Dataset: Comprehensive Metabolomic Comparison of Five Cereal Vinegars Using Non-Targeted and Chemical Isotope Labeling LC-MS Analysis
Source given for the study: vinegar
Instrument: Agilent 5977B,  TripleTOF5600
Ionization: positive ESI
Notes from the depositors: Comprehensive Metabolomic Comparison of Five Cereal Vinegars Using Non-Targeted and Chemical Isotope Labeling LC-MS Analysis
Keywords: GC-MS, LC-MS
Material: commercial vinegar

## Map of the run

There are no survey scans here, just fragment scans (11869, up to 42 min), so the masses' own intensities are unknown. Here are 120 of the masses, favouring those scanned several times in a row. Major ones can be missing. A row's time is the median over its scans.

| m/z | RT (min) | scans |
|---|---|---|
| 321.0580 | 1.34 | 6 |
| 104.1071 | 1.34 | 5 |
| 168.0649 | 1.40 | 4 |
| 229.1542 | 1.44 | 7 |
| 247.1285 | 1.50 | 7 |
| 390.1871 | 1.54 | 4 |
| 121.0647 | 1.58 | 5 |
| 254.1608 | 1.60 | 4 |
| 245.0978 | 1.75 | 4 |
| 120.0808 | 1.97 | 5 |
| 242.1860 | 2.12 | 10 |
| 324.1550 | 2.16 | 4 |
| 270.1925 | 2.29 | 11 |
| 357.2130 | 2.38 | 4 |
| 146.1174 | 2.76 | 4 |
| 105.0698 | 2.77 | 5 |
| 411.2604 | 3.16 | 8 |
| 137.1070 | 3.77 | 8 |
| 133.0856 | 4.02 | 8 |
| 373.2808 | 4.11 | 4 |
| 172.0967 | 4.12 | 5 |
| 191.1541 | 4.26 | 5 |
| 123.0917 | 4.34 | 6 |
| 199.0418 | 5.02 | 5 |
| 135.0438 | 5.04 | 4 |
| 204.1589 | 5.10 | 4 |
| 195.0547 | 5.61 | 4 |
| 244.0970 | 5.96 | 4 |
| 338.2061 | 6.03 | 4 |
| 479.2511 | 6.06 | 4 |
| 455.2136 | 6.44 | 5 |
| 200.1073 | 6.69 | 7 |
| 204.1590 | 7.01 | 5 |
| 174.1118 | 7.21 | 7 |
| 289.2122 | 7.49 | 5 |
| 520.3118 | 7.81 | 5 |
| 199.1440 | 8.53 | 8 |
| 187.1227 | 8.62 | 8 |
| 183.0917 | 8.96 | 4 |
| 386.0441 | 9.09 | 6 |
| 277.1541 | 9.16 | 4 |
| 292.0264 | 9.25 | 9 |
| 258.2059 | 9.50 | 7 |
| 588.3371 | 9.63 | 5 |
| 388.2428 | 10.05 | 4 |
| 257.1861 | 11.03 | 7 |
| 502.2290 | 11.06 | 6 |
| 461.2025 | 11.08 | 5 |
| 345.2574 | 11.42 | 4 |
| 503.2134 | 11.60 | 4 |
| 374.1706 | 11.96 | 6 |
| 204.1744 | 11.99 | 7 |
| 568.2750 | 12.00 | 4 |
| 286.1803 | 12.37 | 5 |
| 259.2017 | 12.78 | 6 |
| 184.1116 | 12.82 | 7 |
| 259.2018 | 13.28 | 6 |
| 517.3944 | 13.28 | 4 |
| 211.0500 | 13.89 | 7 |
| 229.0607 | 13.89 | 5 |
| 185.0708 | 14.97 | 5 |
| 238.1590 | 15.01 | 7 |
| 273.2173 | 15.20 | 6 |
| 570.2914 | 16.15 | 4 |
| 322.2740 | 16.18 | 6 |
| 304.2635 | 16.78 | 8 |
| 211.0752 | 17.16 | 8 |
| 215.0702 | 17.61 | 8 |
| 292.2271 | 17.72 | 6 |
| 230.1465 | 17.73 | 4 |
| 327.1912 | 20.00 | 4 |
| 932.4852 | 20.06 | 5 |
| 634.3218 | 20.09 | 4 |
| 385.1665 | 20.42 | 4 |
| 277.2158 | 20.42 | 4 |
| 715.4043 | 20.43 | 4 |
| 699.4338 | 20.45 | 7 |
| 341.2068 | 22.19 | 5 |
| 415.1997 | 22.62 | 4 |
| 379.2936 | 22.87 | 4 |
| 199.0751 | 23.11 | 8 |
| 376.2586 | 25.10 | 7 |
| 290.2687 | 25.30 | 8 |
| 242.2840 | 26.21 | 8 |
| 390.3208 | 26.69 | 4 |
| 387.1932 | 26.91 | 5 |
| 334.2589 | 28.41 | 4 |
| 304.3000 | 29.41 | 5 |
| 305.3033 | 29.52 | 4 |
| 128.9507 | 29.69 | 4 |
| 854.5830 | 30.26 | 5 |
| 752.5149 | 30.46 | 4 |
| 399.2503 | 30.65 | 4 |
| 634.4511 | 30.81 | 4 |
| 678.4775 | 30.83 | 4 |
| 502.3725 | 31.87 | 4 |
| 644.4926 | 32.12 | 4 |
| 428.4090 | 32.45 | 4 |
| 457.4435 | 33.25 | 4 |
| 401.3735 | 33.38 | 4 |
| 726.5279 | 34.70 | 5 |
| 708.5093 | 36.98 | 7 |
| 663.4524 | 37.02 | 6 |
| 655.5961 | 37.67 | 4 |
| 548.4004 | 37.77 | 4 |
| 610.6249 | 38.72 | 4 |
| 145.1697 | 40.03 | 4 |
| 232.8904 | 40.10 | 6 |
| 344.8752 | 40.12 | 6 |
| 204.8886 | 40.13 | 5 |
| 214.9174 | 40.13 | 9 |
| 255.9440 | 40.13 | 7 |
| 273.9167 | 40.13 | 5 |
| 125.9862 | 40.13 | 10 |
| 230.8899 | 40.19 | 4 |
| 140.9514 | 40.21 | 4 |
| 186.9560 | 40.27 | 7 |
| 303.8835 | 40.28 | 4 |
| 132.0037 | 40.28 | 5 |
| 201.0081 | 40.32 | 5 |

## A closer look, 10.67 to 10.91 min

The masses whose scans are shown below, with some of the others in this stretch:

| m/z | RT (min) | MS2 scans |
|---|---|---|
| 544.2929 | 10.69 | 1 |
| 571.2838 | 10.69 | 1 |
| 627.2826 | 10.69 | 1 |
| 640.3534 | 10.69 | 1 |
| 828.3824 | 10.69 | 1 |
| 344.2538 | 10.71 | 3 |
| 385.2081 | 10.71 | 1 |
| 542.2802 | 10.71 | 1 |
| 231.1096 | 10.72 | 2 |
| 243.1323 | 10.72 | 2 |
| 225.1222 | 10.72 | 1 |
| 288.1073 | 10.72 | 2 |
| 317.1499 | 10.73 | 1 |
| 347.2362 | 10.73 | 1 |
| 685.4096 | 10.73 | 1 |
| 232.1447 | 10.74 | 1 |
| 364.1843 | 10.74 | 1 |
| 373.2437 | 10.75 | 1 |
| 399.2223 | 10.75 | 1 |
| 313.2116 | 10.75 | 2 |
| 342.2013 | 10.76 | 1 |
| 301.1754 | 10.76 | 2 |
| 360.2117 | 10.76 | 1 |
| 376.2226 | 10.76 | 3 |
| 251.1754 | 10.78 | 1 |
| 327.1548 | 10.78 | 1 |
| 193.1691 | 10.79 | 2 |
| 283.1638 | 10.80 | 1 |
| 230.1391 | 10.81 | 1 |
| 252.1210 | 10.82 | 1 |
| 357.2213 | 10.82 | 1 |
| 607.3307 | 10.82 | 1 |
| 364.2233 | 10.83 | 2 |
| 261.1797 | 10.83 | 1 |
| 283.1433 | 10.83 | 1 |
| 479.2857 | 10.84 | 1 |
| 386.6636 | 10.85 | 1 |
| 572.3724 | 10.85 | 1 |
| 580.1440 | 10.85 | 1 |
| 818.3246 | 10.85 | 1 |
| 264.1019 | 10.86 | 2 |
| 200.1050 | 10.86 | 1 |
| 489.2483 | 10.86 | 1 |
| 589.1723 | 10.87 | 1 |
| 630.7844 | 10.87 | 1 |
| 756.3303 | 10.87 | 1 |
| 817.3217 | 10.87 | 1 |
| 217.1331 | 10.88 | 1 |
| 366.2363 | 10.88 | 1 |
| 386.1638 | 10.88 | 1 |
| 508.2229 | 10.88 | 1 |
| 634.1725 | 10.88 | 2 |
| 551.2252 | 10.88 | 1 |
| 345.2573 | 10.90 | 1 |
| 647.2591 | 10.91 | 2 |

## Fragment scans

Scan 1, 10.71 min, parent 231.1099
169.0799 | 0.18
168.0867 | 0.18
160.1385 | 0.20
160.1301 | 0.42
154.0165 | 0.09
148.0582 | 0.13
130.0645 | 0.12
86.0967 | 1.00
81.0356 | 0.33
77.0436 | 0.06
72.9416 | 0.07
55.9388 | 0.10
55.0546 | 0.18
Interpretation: Fragments with one fitting formula: 86.0967 C5H12N+, 55.0546 C4H7+. Possible markers: 86.0967 (leucine or isoleucine immonium). No confident formula. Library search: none.

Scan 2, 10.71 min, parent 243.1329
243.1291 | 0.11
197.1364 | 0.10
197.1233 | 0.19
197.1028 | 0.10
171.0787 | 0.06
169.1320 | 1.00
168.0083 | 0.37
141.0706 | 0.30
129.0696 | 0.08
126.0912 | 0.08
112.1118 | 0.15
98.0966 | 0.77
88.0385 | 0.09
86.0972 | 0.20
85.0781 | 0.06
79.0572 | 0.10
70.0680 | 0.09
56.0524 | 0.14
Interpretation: Best ion formula, uncertain: C11H19N2O4+. Possibly formed in the source.

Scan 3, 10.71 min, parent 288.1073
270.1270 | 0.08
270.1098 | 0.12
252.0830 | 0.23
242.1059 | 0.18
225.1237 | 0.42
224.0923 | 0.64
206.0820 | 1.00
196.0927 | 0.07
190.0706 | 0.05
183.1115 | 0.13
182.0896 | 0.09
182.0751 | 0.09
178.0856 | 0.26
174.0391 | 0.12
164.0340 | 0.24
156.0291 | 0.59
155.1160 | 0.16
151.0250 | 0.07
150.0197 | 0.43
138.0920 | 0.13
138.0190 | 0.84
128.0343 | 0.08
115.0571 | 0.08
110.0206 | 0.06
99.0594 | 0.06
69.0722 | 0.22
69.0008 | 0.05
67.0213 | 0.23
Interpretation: C12H18NO7+; most likely C12H17NO7 as [M+H]+. No structure assigned. Confidence 0.95.
Assigned peaks:
  128.0343 = C5H6NO3+
  138.0190 = C6H4NO3+
  138.0920 = C8H12NO+
  150.0197 = C7H4NO3+
  156.0291 = C6H6NO4+
  174.0391 = C6H8NO5+
  178.0856 = C10H12NO2+
  190.0706 = C7H12NO5+
  206.0820 = C11H12NO3+
  224.0923 = C11H14NO4+

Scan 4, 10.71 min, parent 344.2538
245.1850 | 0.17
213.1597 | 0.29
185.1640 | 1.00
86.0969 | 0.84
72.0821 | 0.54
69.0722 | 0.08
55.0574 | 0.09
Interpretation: C17H34N3O4+; most likely C17H33N3O4 as [M+H]+. No structure assigned. Confidence 0.98.
Assigned peaks:
  86.0969 = C5H12N+
  185.1640 = C10H21N2O+
  213.1597 = C11H21N2O2+
  245.1850 = C12H25N2O3+
Possible structures for C17H33N3O4 [M+H]+ (probability):
  Val-Ile-Ile, CCC(C)C(NC(=O)C(NC(=O)C(N)C(C)C)C(C)CC)C(=O)O, p=0.06
  Val-Ile-Leu, CCC(C)C(NC(=O)C(N)C(C)C)C(=O)NC(CC(C)C)C(=O)O, p=0.04
  Val-Leu-Ile, CCC(C)C(NC(=O)C(CC(C)C)NC(=O)C(N)C(C)C)C(=O)O, p=0.03
  not listed, p=0.87

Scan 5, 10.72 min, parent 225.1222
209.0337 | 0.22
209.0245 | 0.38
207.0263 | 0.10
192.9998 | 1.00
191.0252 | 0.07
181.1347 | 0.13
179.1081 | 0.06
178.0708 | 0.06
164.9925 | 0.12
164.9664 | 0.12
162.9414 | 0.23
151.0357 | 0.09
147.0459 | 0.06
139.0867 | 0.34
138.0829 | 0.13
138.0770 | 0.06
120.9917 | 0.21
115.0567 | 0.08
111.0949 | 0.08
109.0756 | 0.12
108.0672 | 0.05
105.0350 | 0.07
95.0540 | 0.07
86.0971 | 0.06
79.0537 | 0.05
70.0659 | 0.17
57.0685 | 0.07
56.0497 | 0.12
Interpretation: Best ion formula, uncertain: C11H17N2O3+. Possibly formed in the source. Much of the strong signal is not assigned to this ion.

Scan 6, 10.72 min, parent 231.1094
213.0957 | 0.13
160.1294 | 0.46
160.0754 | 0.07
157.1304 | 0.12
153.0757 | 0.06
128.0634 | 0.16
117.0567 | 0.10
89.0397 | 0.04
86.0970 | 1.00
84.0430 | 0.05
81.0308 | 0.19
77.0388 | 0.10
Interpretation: Fragments with one fitting formula: 86.0970 C5H12N+, 77.0388 C6H5+. Possible markers: 86.0970 (leucine or isoleucine immonium). No confident formula. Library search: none.

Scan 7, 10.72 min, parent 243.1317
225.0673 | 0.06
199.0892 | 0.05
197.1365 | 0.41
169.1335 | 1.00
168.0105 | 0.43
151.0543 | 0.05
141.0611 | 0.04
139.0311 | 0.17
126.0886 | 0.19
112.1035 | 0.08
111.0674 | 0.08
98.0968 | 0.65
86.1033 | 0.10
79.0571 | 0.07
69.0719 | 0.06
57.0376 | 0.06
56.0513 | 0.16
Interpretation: Best ion formula, uncertain: C11H19N2O4+. Possibly formed in the source. Confidence 0.64.
Assigned peaks:
  98.0968 = C6H12N+
  169.1335 = C9H17N2O+

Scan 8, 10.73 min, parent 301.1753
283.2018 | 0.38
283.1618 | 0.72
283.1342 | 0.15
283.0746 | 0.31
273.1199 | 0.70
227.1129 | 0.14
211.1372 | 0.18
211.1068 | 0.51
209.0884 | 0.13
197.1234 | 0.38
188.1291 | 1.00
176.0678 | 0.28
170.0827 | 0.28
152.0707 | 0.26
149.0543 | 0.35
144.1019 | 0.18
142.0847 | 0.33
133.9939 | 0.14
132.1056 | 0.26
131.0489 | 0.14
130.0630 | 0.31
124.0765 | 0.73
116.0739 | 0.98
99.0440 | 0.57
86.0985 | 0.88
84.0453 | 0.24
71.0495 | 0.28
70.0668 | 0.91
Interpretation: C14H25N2O5+; most likely C14H24N2O5 as [M+H]+. No structure assigned.

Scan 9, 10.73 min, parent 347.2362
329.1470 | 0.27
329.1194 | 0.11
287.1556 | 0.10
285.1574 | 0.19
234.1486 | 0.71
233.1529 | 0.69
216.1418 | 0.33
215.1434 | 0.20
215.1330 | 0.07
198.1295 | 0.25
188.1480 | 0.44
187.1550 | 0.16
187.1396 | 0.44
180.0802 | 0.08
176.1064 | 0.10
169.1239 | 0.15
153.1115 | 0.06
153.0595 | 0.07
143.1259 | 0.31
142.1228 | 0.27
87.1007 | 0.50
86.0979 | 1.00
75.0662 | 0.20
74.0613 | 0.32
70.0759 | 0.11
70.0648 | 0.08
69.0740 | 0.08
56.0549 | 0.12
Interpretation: Ion formula C16H32N3O5+; adduct and structure open. The selected precursor is its M+1 isotope peak.

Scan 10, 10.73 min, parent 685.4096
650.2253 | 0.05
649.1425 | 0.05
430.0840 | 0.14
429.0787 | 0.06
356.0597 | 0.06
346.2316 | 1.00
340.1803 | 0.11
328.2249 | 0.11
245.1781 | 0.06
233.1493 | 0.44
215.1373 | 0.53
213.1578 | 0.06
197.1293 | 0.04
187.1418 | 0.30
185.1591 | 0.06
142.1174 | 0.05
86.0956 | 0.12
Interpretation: Tentatively Ser-Ile-Leu, CCC(C)C(NC(=O)C(N)CO)C(=O)NC(CC(C)C)C(=O)O or a related isomer (C15H29N3O5, [2M+Na]+). Confidence 0.50. Class: Carboxylic acids and derivatives. Another ion of the same compound would help confirm this.
Assigned peaks:
  86.0956 = C5H12N+
  213.1578 = C9H22N2NaO2+
  215.1373 = C8H20N2NaO3+

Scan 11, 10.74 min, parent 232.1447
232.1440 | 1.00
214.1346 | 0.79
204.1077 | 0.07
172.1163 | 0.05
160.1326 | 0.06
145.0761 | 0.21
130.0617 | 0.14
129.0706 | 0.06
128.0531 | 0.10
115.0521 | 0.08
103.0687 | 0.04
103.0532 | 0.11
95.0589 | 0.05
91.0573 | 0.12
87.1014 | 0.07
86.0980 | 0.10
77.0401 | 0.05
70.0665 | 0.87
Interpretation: Mass differences fit H2O to 214.1346. Fragments with one fitting formula: 129.0706 C10H9+. No confident formula. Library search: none.

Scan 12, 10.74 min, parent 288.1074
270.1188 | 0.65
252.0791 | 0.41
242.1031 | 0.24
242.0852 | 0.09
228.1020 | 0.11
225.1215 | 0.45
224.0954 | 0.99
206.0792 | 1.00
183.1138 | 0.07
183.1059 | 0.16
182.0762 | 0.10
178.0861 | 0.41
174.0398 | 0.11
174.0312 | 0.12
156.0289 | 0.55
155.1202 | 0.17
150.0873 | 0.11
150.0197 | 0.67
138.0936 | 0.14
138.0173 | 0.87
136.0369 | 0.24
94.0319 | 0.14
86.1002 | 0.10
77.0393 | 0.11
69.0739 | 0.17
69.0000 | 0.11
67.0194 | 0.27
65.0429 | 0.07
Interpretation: C12H18NO7+; most likely C12H17NO7 as [M+H]+. No structure assigned. Confidence 0.93. Class: Carboxylic acids and derivatives.
Assigned peaks:
  77.0393 = C6H5+
  150.0197 = C7H4NO3+
  156.0289 = C6H6NO4+
  174.0398 = C6H8NO5+
  178.0861 = C10H12NO2+
  242.1031 = C11H16NO5+

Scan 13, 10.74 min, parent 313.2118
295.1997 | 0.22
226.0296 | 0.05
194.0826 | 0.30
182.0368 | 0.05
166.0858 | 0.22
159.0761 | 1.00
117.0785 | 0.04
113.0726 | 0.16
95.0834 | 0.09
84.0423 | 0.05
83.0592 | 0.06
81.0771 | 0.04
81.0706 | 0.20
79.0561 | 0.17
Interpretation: Candidate ion formulas, none certain: C16H29N2O4+ 0.84. If right, neutral C16H28N2O4, [M+H]+. If C16H29N2O4+: assigned product ions: 295.1997 C16H27N2O3+, 166.0858 C9H12NO2+, 159.0761 C6H11N2O3+, 83.0592 C4H7N2+, 81.0706 C6H9+. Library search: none.

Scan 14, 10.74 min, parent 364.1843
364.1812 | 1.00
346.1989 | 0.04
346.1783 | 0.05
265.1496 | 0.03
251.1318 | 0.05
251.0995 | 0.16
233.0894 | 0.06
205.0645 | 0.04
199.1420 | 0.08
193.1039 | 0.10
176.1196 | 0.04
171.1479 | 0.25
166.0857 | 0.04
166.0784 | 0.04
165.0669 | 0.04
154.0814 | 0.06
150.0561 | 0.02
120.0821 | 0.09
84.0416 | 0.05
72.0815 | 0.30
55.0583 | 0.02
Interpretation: Fragments with one fitting formula: 120.0821 C8H10N+, 72.0815 C4H10N+. Possible markers: 120.0821 (phenylalanine immonium). No confident formula. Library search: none.

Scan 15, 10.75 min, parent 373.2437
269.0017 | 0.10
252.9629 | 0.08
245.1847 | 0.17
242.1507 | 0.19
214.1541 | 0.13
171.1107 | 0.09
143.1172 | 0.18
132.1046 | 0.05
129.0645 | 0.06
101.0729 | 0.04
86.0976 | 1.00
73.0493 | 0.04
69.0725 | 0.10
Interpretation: C17H33N4O5+; most likely C17H32N4O5 as [M+H]+. No structure assigned. Confidence 0.78.
Assigned peaks:
  86.0976 = C5H12N+
  143.1172 = C7H15N2O+
  214.1541 = C10H20N3O2+
  242.1507 = C11H20N3O3+
  245.1847 = C12H25N2O3+

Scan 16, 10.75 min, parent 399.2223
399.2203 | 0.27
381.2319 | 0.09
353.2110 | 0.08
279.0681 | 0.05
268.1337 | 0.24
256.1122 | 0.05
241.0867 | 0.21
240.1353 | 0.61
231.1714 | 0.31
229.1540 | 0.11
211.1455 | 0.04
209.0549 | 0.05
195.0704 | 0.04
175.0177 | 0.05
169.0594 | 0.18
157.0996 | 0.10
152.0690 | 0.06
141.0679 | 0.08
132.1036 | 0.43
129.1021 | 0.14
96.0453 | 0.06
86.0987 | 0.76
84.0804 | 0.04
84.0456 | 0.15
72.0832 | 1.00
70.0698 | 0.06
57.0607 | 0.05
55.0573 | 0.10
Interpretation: C18H31N4O6+; most likely C18H30N4O6 as [M+H]+. No structure assigned.

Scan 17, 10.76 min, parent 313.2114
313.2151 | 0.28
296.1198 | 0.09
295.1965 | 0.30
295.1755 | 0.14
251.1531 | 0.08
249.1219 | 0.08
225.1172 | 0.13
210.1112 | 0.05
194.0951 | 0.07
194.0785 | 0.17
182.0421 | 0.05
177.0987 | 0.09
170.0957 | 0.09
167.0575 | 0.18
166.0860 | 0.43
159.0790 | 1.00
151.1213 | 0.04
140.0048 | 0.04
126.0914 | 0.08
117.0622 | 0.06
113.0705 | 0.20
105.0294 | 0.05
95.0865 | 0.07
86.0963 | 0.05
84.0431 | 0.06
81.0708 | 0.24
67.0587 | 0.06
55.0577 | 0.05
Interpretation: Fragments with one fitting formula: 95.0865 C7H11+, 81.0708 C6H9+. No confident formula. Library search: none.

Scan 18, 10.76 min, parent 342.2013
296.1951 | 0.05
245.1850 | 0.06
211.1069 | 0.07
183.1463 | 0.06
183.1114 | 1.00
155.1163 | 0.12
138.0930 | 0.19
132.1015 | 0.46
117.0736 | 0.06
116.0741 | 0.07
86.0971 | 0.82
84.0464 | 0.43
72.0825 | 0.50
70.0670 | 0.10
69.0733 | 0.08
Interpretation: Best ion formula, uncertain: C16H28N3O5+. Another ion of the same compound would help confirm this.

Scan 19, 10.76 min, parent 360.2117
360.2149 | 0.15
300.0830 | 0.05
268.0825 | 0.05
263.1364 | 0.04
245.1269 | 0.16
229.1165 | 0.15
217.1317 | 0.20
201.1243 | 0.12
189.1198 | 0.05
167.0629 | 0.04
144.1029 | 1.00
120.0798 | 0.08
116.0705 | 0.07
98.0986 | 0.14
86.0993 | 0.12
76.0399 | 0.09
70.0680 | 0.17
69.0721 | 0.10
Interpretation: C16H30N3O6+; most likely C16H29N3O6 as [M+H]+. No structure assigned. Confidence 0.89.
Assigned peaks:
  76.0399 = C2H6NO2+
  116.0705 = C5H10NO2+
  120.0798 = C8H10N+
  144.1029 = C7H14NO2+
  201.1243 = C9H17N2O3+
  245.1269 = C14H17N2O2+
  360.2149 = C16H30N3O6+ precursor

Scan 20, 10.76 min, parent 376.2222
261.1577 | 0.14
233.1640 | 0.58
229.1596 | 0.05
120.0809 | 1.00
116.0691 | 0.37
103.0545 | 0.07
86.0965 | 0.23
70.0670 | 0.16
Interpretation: Tentatively Leu-Phe-Pro, CC(C)CC(N)C(=O)NC(Cc1ccccc1)C(=O)N1CCCC1C(=O)O or a related isomer (C20H29N3O4, [M+H]+). Confidence 0.52.
Assigned peaks:
  86.0965 = C5H12N+
  103.0545 = C8H7+
  120.0809 = C8H10N+
  229.1596 = C16H21O+
  233.1640 = C14H21N2O+
Possible structures for C20H29N3O4 [M+H]+ (probability):
  Leu-Phe-Pro, CC(C)CC(N)C(=O)NC(Cc1ccccc1)C(=O)N1CCCC1C(=O)O, p=0.13
  Ile-Phe-Pro, CCC(C)C(N)C(=O)NC(Cc1ccccc1)C(=O)N1CCCC1C(=O)O, p=0.09
  Phe-Leu-Pro, CC(C)CC(NC(=O)C(N)Cc1ccccc1)C(=O)N1CCCC1C(=O)O, p=0.04
  Phe-Ile-Pro, CCC(C)C(NC(=O)C(N)Cc1ccccc1)C(=O)N1CCCC1C(=O)O, p=0.04
  not listed, p=0.70

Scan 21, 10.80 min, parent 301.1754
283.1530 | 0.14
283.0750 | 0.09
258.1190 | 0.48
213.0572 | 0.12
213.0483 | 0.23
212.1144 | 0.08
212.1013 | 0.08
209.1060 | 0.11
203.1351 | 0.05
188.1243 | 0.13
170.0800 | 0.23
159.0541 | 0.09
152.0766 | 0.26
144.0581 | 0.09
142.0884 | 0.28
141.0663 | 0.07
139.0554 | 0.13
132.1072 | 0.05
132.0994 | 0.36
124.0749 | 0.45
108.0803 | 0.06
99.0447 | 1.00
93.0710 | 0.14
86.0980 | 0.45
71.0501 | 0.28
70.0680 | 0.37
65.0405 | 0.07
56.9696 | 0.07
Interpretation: Best ion formula, uncertain: C14H25N2O5+. This scan alone may not settle the call.

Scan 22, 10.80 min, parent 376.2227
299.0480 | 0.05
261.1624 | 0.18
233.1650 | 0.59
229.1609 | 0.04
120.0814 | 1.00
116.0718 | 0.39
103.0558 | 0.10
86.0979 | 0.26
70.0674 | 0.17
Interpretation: C20H30N3O4+; most likely C20H29N3O4 as [M+H]+. No structure assigned. This scan alone may not settle the call. Confidence 0.74.
Assigned peaks:
  116.0718 = C5H10NO2+
  120.0814 = C8H10N+
  233.1650 = C14H21N2O+
Possible structures for C20H29N3O4 [M+H]+ (probability):
  Leu-Phe-Pro, CC(C)CC(N)C(=O)NC(Cc1ccccc1)C(=O)N1CCCC1C(=O)O, p=0.25
  Ile-Phe-Pro, CCC(C)C(N)C(=O)NC(Cc1ccccc1)C(=O)N1CCCC1C(=O)O, p=0.15
  CC(C)CC(N)C(=O)NC(Cc1ccccc1)C(=O)NCC(=O)C1(C)CO1, p=0.05
  Phe-Leu-Pro, CC(C)CC(NC(=O)C(N)Cc1ccccc1)C(=O)N1CCCC1C(=O)O, p=0.03
  Phe-Ile-Pro, CCC(C)C(NC(=O)C(N)Cc1ccccc1)C(=O)N1CCCC1C(=O)O, p=0.03
  not listed, p=0.49

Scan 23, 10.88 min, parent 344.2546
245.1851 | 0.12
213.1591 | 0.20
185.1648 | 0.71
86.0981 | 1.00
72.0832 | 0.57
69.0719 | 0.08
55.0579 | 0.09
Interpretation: Ion formula C17H34N3O4+; adduct and structure open. Another ion of the same compound would help confirm this. Much of the strong signal is not assigned to this ion.

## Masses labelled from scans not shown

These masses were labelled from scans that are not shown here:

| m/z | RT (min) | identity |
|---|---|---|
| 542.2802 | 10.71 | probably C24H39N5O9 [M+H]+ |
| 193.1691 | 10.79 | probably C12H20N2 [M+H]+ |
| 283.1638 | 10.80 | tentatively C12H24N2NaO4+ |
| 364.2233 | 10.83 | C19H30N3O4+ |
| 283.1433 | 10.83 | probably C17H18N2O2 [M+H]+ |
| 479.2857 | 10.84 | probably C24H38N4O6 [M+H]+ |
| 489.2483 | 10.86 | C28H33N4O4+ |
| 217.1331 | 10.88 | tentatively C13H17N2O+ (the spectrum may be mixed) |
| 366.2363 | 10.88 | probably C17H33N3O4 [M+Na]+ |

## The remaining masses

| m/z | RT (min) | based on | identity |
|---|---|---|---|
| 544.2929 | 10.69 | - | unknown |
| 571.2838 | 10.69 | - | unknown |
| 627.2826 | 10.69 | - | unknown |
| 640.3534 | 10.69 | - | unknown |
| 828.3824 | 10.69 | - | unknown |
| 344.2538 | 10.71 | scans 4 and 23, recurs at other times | probably C17H33N3O4 [M+H]+ (perhaps background, or a peak's tail) |
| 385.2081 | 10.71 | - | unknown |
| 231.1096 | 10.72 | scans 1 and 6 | unknown |
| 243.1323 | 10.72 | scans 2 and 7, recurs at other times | tentatively C11H19N2O4+ (perhaps background, or a peak's tail) |
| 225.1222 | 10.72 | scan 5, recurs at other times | tentatively C11H17N2O3+ (the spectrum may be mixed) (perhaps background, or a peak's tail) |
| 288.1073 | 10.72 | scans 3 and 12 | probably C12H17NO7 [M+H]+ |
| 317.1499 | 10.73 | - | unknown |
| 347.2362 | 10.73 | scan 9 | perhaps an isotope peak of C16H32N3O5+ |
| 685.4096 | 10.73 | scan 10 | tentatively Ser-Ile-Leu or an isomer, C15H29N3O5 [2M+Na]+ |
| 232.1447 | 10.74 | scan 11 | unknown |
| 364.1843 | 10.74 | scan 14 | unknown |
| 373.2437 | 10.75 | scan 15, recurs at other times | probably C17H32N4O5 [M+H]+ (perhaps background, or a peak's tail) |
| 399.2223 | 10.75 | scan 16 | probably C18H30N4O6 [M+H]+ |
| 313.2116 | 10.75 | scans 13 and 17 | unknown |
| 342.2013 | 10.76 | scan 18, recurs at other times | tentatively C16H28N3O5+ (perhaps background, or a peak's tail) |
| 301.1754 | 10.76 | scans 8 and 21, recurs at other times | probably C14H24N2O5 [M+H]+ (perhaps background, or a peak's tail) |
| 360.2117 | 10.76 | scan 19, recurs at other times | probably C16H29N3O6 [M+H]+ (perhaps background, or a peak's tail) |
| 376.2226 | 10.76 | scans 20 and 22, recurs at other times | tentatively Leu-Phe-Pro or an isomer, C20H29N3O4 [M+H]+ (perhaps background, or a peak's tail) |
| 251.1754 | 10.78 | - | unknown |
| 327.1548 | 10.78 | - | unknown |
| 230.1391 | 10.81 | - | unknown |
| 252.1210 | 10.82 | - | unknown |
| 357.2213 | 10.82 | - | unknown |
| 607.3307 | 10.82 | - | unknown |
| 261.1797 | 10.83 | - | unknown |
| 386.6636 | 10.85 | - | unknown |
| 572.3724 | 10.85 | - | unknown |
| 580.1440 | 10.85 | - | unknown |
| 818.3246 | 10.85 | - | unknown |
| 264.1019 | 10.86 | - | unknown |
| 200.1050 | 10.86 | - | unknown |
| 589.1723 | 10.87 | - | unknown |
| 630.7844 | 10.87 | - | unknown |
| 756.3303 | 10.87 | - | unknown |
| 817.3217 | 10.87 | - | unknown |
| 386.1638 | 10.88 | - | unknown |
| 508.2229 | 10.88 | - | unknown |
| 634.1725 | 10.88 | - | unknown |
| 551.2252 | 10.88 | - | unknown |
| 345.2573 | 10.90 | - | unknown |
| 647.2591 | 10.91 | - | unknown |